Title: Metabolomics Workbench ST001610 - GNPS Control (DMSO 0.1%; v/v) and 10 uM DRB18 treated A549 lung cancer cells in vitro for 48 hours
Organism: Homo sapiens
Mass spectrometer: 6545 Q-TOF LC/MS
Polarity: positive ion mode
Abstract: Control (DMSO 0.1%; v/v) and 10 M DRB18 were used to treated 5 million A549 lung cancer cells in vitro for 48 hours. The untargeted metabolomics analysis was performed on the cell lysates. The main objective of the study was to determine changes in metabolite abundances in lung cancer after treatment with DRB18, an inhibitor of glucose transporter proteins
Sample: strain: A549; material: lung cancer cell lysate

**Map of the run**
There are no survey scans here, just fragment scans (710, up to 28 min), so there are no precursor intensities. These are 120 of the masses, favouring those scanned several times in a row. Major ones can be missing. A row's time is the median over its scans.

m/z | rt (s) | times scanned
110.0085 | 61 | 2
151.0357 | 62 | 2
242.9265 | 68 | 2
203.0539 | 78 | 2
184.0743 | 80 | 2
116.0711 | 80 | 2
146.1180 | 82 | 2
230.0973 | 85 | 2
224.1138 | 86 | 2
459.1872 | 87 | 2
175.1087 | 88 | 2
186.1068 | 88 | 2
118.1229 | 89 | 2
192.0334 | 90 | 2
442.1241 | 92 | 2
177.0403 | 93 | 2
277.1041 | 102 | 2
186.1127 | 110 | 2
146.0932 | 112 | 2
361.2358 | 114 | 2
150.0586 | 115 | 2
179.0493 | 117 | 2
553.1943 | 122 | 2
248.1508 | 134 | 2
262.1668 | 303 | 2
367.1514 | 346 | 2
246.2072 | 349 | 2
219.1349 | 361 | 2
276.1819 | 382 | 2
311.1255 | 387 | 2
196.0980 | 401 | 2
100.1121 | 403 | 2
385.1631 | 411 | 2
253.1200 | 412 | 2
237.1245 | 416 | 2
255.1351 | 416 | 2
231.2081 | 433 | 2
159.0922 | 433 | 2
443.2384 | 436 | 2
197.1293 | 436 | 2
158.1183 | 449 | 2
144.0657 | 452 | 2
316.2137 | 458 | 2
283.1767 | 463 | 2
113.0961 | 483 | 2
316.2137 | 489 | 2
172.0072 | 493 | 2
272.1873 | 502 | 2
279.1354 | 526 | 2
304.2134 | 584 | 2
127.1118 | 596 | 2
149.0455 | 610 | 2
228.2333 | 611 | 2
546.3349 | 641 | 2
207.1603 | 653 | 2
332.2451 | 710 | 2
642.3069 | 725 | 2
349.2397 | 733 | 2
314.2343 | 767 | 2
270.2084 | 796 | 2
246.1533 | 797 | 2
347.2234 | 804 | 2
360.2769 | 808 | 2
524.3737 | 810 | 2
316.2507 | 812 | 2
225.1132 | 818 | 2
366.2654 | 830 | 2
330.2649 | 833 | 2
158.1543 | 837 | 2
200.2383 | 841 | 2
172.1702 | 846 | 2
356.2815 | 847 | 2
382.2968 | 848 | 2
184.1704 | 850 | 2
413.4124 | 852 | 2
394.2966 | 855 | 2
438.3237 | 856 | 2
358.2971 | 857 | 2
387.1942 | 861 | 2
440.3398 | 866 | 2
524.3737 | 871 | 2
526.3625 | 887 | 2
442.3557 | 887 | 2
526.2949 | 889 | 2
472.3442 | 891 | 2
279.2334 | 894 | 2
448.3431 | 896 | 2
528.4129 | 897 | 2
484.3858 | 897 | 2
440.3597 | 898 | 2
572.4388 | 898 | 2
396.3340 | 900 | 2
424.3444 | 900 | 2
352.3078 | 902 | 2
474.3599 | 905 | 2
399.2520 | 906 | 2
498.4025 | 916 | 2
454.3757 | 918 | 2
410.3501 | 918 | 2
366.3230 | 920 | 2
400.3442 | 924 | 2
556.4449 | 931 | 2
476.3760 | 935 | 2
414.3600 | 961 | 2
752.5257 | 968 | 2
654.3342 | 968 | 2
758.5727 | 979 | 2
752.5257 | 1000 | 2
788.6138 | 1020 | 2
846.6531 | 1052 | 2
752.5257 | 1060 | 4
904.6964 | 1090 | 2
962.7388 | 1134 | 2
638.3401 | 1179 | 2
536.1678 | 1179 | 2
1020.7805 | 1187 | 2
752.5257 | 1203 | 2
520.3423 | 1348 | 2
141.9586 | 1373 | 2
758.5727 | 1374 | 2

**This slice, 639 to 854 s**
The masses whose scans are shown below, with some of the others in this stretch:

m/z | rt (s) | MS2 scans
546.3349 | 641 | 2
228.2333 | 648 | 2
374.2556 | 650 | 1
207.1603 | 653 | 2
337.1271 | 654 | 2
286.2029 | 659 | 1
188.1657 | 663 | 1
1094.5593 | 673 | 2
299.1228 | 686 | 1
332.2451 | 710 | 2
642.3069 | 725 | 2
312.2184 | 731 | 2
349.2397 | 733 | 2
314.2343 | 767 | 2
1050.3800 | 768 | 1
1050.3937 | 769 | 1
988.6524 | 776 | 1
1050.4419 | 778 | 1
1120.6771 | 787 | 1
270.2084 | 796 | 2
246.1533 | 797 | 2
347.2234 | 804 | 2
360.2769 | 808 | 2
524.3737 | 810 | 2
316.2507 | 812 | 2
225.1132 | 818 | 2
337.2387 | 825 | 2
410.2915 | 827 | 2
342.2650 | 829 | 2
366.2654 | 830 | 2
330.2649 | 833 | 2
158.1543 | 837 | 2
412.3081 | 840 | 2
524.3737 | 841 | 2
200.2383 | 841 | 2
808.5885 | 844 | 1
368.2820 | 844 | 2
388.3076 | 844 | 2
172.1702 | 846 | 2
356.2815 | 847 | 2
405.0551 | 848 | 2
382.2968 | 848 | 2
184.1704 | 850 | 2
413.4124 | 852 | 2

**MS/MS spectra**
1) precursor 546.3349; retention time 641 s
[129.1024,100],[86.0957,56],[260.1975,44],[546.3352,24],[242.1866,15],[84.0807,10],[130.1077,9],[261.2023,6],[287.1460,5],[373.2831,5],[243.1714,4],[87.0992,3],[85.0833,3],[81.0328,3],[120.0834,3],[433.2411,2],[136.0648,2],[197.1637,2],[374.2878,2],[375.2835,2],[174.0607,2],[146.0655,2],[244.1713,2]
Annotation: Low-mass fragments fit 86.0957 C5H12N+, 84.0807 C5H10N+. Commonly read as 86.0957 (leucine or isoleucine immonium), though other structures fit. Formula: undetermined. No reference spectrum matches.

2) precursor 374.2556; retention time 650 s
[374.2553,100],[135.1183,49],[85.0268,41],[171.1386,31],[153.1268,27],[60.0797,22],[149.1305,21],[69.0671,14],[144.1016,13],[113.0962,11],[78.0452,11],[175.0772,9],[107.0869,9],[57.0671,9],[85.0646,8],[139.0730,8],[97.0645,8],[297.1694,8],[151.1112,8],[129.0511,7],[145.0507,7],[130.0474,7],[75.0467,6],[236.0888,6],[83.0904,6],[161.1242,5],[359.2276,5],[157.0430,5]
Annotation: Low-mass fragments fit 171.1386 C10H19O2+, 60.0797 C3H10N+. Formula: undetermined. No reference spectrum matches.

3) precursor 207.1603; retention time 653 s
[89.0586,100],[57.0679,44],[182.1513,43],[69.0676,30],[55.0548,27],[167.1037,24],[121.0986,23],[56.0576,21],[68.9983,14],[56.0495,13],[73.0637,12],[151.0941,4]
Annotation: Ion C10H23O4+, likely [M+H]+ of C10H22O4; structure open.

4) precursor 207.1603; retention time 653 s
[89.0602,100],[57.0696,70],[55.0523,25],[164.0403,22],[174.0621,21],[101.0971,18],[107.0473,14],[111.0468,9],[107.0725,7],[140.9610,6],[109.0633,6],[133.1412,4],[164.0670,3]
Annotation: [M+H]+ of C10H22O4, probably Triethylene glycol monobutyl ether, CCCCOCCOCCOCCO. A better scan would help confirm this. Estimated probability 0.71.
Peaks:
101.0971: C6H13O+
89.0602: C4H9O2+
57.0696: C4H9+
Chance of each structure for C10H22O4 [M+H]+:
Triethylene glycol monobutyl ether, CCCCOCCOCCOCCO, p=0.71
none of these, p=0.29

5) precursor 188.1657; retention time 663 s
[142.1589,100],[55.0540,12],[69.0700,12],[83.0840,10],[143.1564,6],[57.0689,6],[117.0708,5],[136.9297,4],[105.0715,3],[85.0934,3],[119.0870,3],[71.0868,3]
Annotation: Ion C10H22NO2+, likely [M+H]+ of C10H21NO2; structure open. Estimated probability 0.93. Likely class: Carboxylic acids and derivatives. A better scan would help confirm this.
Peaks:
142.1589: C9H20N+ loss of CH2O2
69.0700: C5H9+
57.0689: C4H9+
55.0540: C4H7+
Chance of each structure for C10H21NO2 [M+H]+:
2-Aminodecanoic acid, CCCCCCCCC(N)C(=O)O, p=0.42
none of these, p=0.58

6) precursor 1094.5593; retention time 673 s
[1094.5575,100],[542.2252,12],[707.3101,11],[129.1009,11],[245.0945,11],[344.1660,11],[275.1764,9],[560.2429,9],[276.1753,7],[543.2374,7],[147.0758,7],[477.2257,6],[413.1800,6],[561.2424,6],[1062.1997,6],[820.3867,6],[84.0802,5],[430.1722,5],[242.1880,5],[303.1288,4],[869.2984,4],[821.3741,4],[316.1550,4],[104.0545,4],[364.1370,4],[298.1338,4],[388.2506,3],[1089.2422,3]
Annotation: Low-mass fragments fit 147.0758 C5H11N2O3+, 84.0802 C5H10N+. Commonly read as 84.0802 (lysine or pipecolate immonium), though other structures fit. Formula: undetermined. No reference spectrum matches.

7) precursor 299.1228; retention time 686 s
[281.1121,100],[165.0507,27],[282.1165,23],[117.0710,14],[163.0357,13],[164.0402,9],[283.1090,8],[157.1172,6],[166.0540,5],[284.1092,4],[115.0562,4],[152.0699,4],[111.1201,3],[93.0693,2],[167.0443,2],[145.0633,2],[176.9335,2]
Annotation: Mass differences fit H2O to 281.1121. Low-mass fragments fit 117.0710 C9H9+. Formula candidates: C11H20N2NaO6+, score 0.11. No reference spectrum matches.

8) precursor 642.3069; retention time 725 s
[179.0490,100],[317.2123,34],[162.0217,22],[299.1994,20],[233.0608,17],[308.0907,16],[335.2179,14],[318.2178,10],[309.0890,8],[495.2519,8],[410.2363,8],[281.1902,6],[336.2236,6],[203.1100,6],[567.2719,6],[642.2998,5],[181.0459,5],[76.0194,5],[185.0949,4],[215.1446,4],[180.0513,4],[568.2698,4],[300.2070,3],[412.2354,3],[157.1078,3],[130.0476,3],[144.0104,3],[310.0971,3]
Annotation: Ion C30H48N3O10S+, likely [M+H]+ of C30H47N3O10S; structure open. Estimated probability 0.84.
Peaks:
642.2998: C30H48N3O10S+ precursor
567.2719: C28H43N2O8S+ loss of C2H5NO2
335.2179: C15H31N2O6+
299.1994: C20H27O2+
203.1100: C10H19O2S+
181.0459: C4H9N2O6+
162.0217: C5H8NO3S+
Chance of each structure for C30H47N3O10S [M+H]+:
prostaglandin A2-S-(R)-glutathione, CCCCCC(O)C=CC1C(SCC(NC(=O)CCC(N)C(=O)O)C(=O)NCC(=O)O)CC(=O)C1CC=CCCCC(=O)O, p=0.14
prostaglandin J2-S-(S)-glutathione, CCCCCC(O)C=CC1C(=O)CC(SCC(NC(=O)CCC(N)C(=O)O)C(=O)NCC(=O)O)C1CC=CCCCC(=O)O, p=0.10
CCCCCC(=O)CC(SCC(NC(=O)CCC(N)C(=O)O)C(=O)NCC(=O)O)C1C(=O)CCC1CC=CCCCC(=O)O (in silico), p=0.03
none of these, p=0.73

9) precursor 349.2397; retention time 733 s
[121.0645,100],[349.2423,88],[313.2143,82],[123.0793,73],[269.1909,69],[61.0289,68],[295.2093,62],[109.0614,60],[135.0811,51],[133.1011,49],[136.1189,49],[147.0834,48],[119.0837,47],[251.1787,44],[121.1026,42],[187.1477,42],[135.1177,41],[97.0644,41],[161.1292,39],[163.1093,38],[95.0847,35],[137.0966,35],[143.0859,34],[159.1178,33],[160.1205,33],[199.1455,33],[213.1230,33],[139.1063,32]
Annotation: Formula candidates: C21H33O4+, score 0.72. The first would be C21H32O4 as [M+H]+. If C21H33O4+: assigned product ions: 313.2143 C21H29O2+, 269.1909 C19H25O+, 251.1787 C19H23+, 187.1477 C14H19+, 159.1178 C12H15+, 143.0859 C11H11+, 137.0966 C9H13O+, 135.1177 C10H15+, 135.0811 C9H11O+, 133.1011 C10H13+, 123.0793 C8H11O+, 121.0645 C8H9O+, 97.0644 C6H9O+, 95.0847 C7H11+, 61.0289 C2H5O2+. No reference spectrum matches. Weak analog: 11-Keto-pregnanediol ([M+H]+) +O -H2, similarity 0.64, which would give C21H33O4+.

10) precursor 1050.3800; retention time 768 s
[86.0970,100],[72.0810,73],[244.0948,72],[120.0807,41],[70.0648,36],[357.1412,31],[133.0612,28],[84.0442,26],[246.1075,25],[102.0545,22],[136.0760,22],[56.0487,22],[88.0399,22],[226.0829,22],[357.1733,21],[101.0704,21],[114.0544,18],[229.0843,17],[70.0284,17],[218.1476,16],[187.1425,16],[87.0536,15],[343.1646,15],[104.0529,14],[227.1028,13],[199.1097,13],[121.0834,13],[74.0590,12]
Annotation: Low-mass fragments fit 120.0807 C8H10N+, 114.0544 C5H8NO2+, 102.0545 C4H8NO2+, 101.0704 C4H9N2O+, 88.0399 C3H6NO2+, 86.0970 C5H12N+, 84.0442 C4H6NO+, 74.0590 C3H8NO+, 72.0810 C4H10N+, 70.0648 C4H8N+, 70.0284 C3H4NO+, 56.0487 C3H6N+. Commonly read as 120.0807 (phenylalanine immonium), 86.0970 (leucine or isoleucine immonium), 84.0442 (glutamate or glutamine fragment), though other structures fit. Formula: undetermined. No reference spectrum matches.

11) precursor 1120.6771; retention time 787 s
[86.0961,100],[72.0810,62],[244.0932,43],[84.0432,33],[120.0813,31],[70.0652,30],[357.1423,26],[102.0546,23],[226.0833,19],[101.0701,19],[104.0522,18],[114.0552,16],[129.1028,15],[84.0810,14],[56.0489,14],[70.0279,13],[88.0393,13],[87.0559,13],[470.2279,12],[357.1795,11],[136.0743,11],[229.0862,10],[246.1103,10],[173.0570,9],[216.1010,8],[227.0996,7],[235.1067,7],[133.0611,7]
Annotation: Low-mass fragments fit 129.1028 C6H13N2O+, 120.0813 C8H10N+, 114.0552 C5H8NO2+, 102.0546 C4H8NO2+, 101.0701 C4H9N2O+, 88.0393 C3H6NO2+, 87.0559 C3H7N2O+, 86.0961 C5H12N+, 84.0810 C5H10N+, 72.0810 C4H10N+, 70.0652 C4H8N+, 70.0279 C3H4NO+, 56.0489 C3H6N+. Commonly read as 120.0813 (phenylalanine immonium), 86.0961 (leucine or isoleucine immonium), 70.0652 (proline immonium), though other structures fit. Formula: undetermined. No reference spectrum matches.

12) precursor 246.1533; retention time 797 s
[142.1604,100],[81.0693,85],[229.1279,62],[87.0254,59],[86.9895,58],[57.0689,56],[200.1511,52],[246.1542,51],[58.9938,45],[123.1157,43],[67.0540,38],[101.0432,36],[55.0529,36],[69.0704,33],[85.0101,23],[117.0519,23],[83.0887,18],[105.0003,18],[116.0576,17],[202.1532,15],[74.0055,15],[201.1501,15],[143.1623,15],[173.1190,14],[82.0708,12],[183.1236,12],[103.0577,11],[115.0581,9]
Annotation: The ion is C12H24NO2S+.

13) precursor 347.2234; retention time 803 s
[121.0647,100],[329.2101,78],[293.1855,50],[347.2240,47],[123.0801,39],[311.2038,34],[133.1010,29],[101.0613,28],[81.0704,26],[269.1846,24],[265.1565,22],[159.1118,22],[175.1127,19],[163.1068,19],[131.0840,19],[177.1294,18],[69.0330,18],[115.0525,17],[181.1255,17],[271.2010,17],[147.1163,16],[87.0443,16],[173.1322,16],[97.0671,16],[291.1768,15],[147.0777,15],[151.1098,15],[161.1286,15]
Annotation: [M+H]+ of C21H30O4; probably Corticosterone, CC12CCC(=O)C=C1CCC1C2C(O)CC2(C)C(C(=O)CO)CCC12 or a near isomer.

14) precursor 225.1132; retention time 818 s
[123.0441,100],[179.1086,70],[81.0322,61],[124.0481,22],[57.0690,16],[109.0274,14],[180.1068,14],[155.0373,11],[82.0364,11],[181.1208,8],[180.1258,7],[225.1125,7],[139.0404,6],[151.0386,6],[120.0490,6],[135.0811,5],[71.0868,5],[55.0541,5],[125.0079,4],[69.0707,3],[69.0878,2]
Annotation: Best ion formula, uncertain: C12H17O4+. This spectrum alone may not be enough to confirm it.

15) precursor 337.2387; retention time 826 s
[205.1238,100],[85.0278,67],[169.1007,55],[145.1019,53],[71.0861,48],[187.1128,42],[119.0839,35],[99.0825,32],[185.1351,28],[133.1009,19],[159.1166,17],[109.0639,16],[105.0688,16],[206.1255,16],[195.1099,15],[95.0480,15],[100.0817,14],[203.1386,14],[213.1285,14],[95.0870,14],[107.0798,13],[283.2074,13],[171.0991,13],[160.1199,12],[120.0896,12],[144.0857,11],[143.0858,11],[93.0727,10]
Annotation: Ion C20H33O4+, likely [M+H]+ of C20H32O4; structure open. Estimated probability 0.79.
Peaks:
283.2074: C20H27O+ loss of 3 H2O
205.1238: C13H17O2+
169.1007: C13H13+
159.1166: C12H15+
145.1019: C11H13+
143.0858: C11H11+
133.1009: C10H13+
109.0639: C7H9O+
105.0688: C8H9+
95.0480: C6H7O+
85.0278: C4H5O2+
71.0861: C5H11+
Chance of each structure:
13,14-dihydro-15-keto-PGF2alpha (LMFA03010027), CCCCCC(=O)CCC1C(O)CC(O)C1CC=CCCCC(=O)O as [M+H-H2O]+, p=0.18
CCCCCC(=O)CCC1CCC(=O)C1CC=CCCCC(=O)O as [M+H]+, p=0.08
CCCCCC(=O)CC1C(O)CC2CC(=CCCCC(=O)O)CC21 as [M+H]+, p=0.06
none of these, p=0.68

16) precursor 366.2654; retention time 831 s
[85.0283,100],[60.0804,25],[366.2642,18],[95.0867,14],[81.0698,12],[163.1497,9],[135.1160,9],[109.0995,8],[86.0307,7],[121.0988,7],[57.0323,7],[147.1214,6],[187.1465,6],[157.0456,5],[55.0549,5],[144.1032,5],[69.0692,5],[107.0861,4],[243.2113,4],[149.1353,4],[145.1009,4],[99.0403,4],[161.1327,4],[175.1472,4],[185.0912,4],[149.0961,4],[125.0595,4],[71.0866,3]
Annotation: A weak lead: CAR 14:3, C21H35NO4, [M+H]+. Estimated probability 0.66.
Peaks:
366.2642: C21H36NO4+ precursor
243.2113: C18H27+
145.1009: C11H13+
135.1160: C10H15+
107.0861: C8H11+
85.0283: C4H5O2+
81.0698: C6H9+
69.0692: C5H9+
60.0804: C3H10N+
57.0323: C3H5O+
55.0549: C4H7+

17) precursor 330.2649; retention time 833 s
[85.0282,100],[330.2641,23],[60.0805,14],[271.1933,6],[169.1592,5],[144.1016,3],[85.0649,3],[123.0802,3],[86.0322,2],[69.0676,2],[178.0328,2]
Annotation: Ion C18H36NO4+, likely [M+H]+ of C18H35NO4; structure open. Estimated probability 0.90.
Peaks:
330.2641: C18H36NO4+ precursor
169.1592: C11H21O+
85.0282: C4H5O2+
60.0805: C3H10N+

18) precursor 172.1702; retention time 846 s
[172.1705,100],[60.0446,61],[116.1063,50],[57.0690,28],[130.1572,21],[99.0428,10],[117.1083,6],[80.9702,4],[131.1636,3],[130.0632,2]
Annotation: [M+H]+ of C10H21NO; best candidate, uncertain: N,N-Dibutylacetamide, CCCCN(CCCC)C(C)=O. Estimated probability 0.53.
Peaks:
172.1705: C10H22NO+ precursor
116.1063: C6H14NO+ loss of C4H8
60.0446: C2H6NO+
57.0690: C4H9+
Chance of each structure for C10H21NO [M+H]+:
N,N-Dibutylacetamide, CCCCN(CCCC)C(C)=O, p=0.53
none of these, p=0.47

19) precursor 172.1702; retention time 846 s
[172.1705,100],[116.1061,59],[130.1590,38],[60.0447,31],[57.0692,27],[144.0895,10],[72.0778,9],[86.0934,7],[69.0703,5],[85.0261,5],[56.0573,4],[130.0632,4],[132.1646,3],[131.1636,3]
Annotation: [M+H]+ of C10H21NO; best candidate, uncertain: N,N-Dibutylacetamide, CCCCN(CCCC)C(C)=O. Estimated probability 0.69.
Peaks:
172.1705: C10H22NO+ precursor
130.1590: C8H20N+ loss of C2H2O
116.1061: C6H14NO+ loss of C4H8
69.0703: C5H9+
60.0447: C2H6NO+
57.0692: C4H9+
Chance of each structure for C10H21NO [M+H]+:
N,N-Dibutylacetamide, CCCCN(CCCC)C(C)=O, p=0.69
none of these, p=0.31

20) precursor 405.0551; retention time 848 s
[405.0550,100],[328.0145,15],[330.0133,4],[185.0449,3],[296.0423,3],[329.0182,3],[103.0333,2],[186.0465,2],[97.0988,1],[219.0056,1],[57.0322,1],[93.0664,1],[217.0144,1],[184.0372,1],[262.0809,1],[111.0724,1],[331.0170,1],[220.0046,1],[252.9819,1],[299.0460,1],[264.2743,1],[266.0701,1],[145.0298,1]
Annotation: Ion C24H18ClS2+, likely [M]+ of C24H18ClS2; structure open. Estimated probability 0.89.
Peaks:
405.0550: C24H18ClS2+ precursor
328.0145: C18H13ClS2+•
296.0423: C18H13ClS+•
217.0144: C12H9S2+
Chance of each structure for C24H18ClS2 [M]+:
Clc1ccc(Sc2ccc([S+](c3ccccc3)c3ccccc3)cc2)cc1 (in silico), p=0.15
(4-chlorophenyl)-phenyl-(4-phenylsulfanylphenyl)sulfanium, Clc1ccc([S+](c2ccccc2)c2ccc(Sc3ccccc3)cc2)cc1, p=0.06
none of these, p=0.79

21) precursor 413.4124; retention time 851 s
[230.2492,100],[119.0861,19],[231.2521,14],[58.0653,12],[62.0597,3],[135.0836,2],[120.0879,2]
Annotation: Low-mass fragments fit 119.0861 C9H11+, 58.0653 C3H8N+. Formula candidates: C25H53N2O2+, score 0.36. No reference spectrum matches.

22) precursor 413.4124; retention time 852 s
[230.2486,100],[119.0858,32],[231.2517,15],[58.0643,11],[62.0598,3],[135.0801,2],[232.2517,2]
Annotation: Low-mass fragments fit 119.0858 C9H11+, 58.0643 C3H8N+. Formula candidates: C25H53N2O2+, score 0.47. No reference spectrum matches.

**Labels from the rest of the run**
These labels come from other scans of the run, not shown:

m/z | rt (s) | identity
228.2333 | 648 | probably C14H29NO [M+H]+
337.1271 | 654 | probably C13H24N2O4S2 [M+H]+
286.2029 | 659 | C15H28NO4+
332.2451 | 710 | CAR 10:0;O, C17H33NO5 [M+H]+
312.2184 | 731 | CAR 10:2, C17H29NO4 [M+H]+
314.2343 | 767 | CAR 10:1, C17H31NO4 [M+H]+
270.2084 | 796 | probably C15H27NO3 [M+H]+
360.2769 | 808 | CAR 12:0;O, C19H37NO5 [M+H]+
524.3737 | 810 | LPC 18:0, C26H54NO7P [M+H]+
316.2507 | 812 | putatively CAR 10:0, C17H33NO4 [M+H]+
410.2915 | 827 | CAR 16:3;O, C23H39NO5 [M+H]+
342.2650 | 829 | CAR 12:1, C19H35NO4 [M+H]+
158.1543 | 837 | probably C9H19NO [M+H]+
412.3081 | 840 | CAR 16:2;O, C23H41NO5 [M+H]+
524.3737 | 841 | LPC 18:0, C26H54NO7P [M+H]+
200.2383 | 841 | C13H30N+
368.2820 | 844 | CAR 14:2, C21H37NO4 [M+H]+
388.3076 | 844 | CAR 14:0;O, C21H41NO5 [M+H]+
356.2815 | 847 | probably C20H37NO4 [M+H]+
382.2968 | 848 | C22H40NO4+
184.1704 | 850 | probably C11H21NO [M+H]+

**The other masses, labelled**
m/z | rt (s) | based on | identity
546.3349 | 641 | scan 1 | unassigned
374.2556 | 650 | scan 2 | unassigned
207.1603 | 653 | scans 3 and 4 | likely Triethylene glycol monobutyl ether, C10H22O4 [M+H]+, usually a lab contaminant
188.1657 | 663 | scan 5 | probably C10H21NO2 [M+H]+
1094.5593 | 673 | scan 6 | unassigned
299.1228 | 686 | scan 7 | unassigned
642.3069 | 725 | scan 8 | probably C30H47N3O10S [M+H]+
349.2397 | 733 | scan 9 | unassigned
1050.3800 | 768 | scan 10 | unassigned
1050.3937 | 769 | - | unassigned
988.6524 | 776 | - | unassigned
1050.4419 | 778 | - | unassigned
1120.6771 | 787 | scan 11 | unassigned
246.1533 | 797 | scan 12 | probably C12H24NO2S+
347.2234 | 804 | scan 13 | likely Corticosterone or an isomer, C21H30O4 [M+H]+
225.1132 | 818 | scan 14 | tentatively C12H17O4+
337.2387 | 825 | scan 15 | probably C20H32O4 [M+H]+
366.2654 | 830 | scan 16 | tentatively CAR 14:3, C21H35NO4 [M+H]+
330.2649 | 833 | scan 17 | probably C18H35NO4 [M+H]+
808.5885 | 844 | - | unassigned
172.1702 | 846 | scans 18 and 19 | tentatively N,N-Dibutylacetamide, C10H21NO [M+H]+, usually a lab contaminant
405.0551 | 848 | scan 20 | probably C24H18ClS2 [M]+
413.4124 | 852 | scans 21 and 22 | unassigned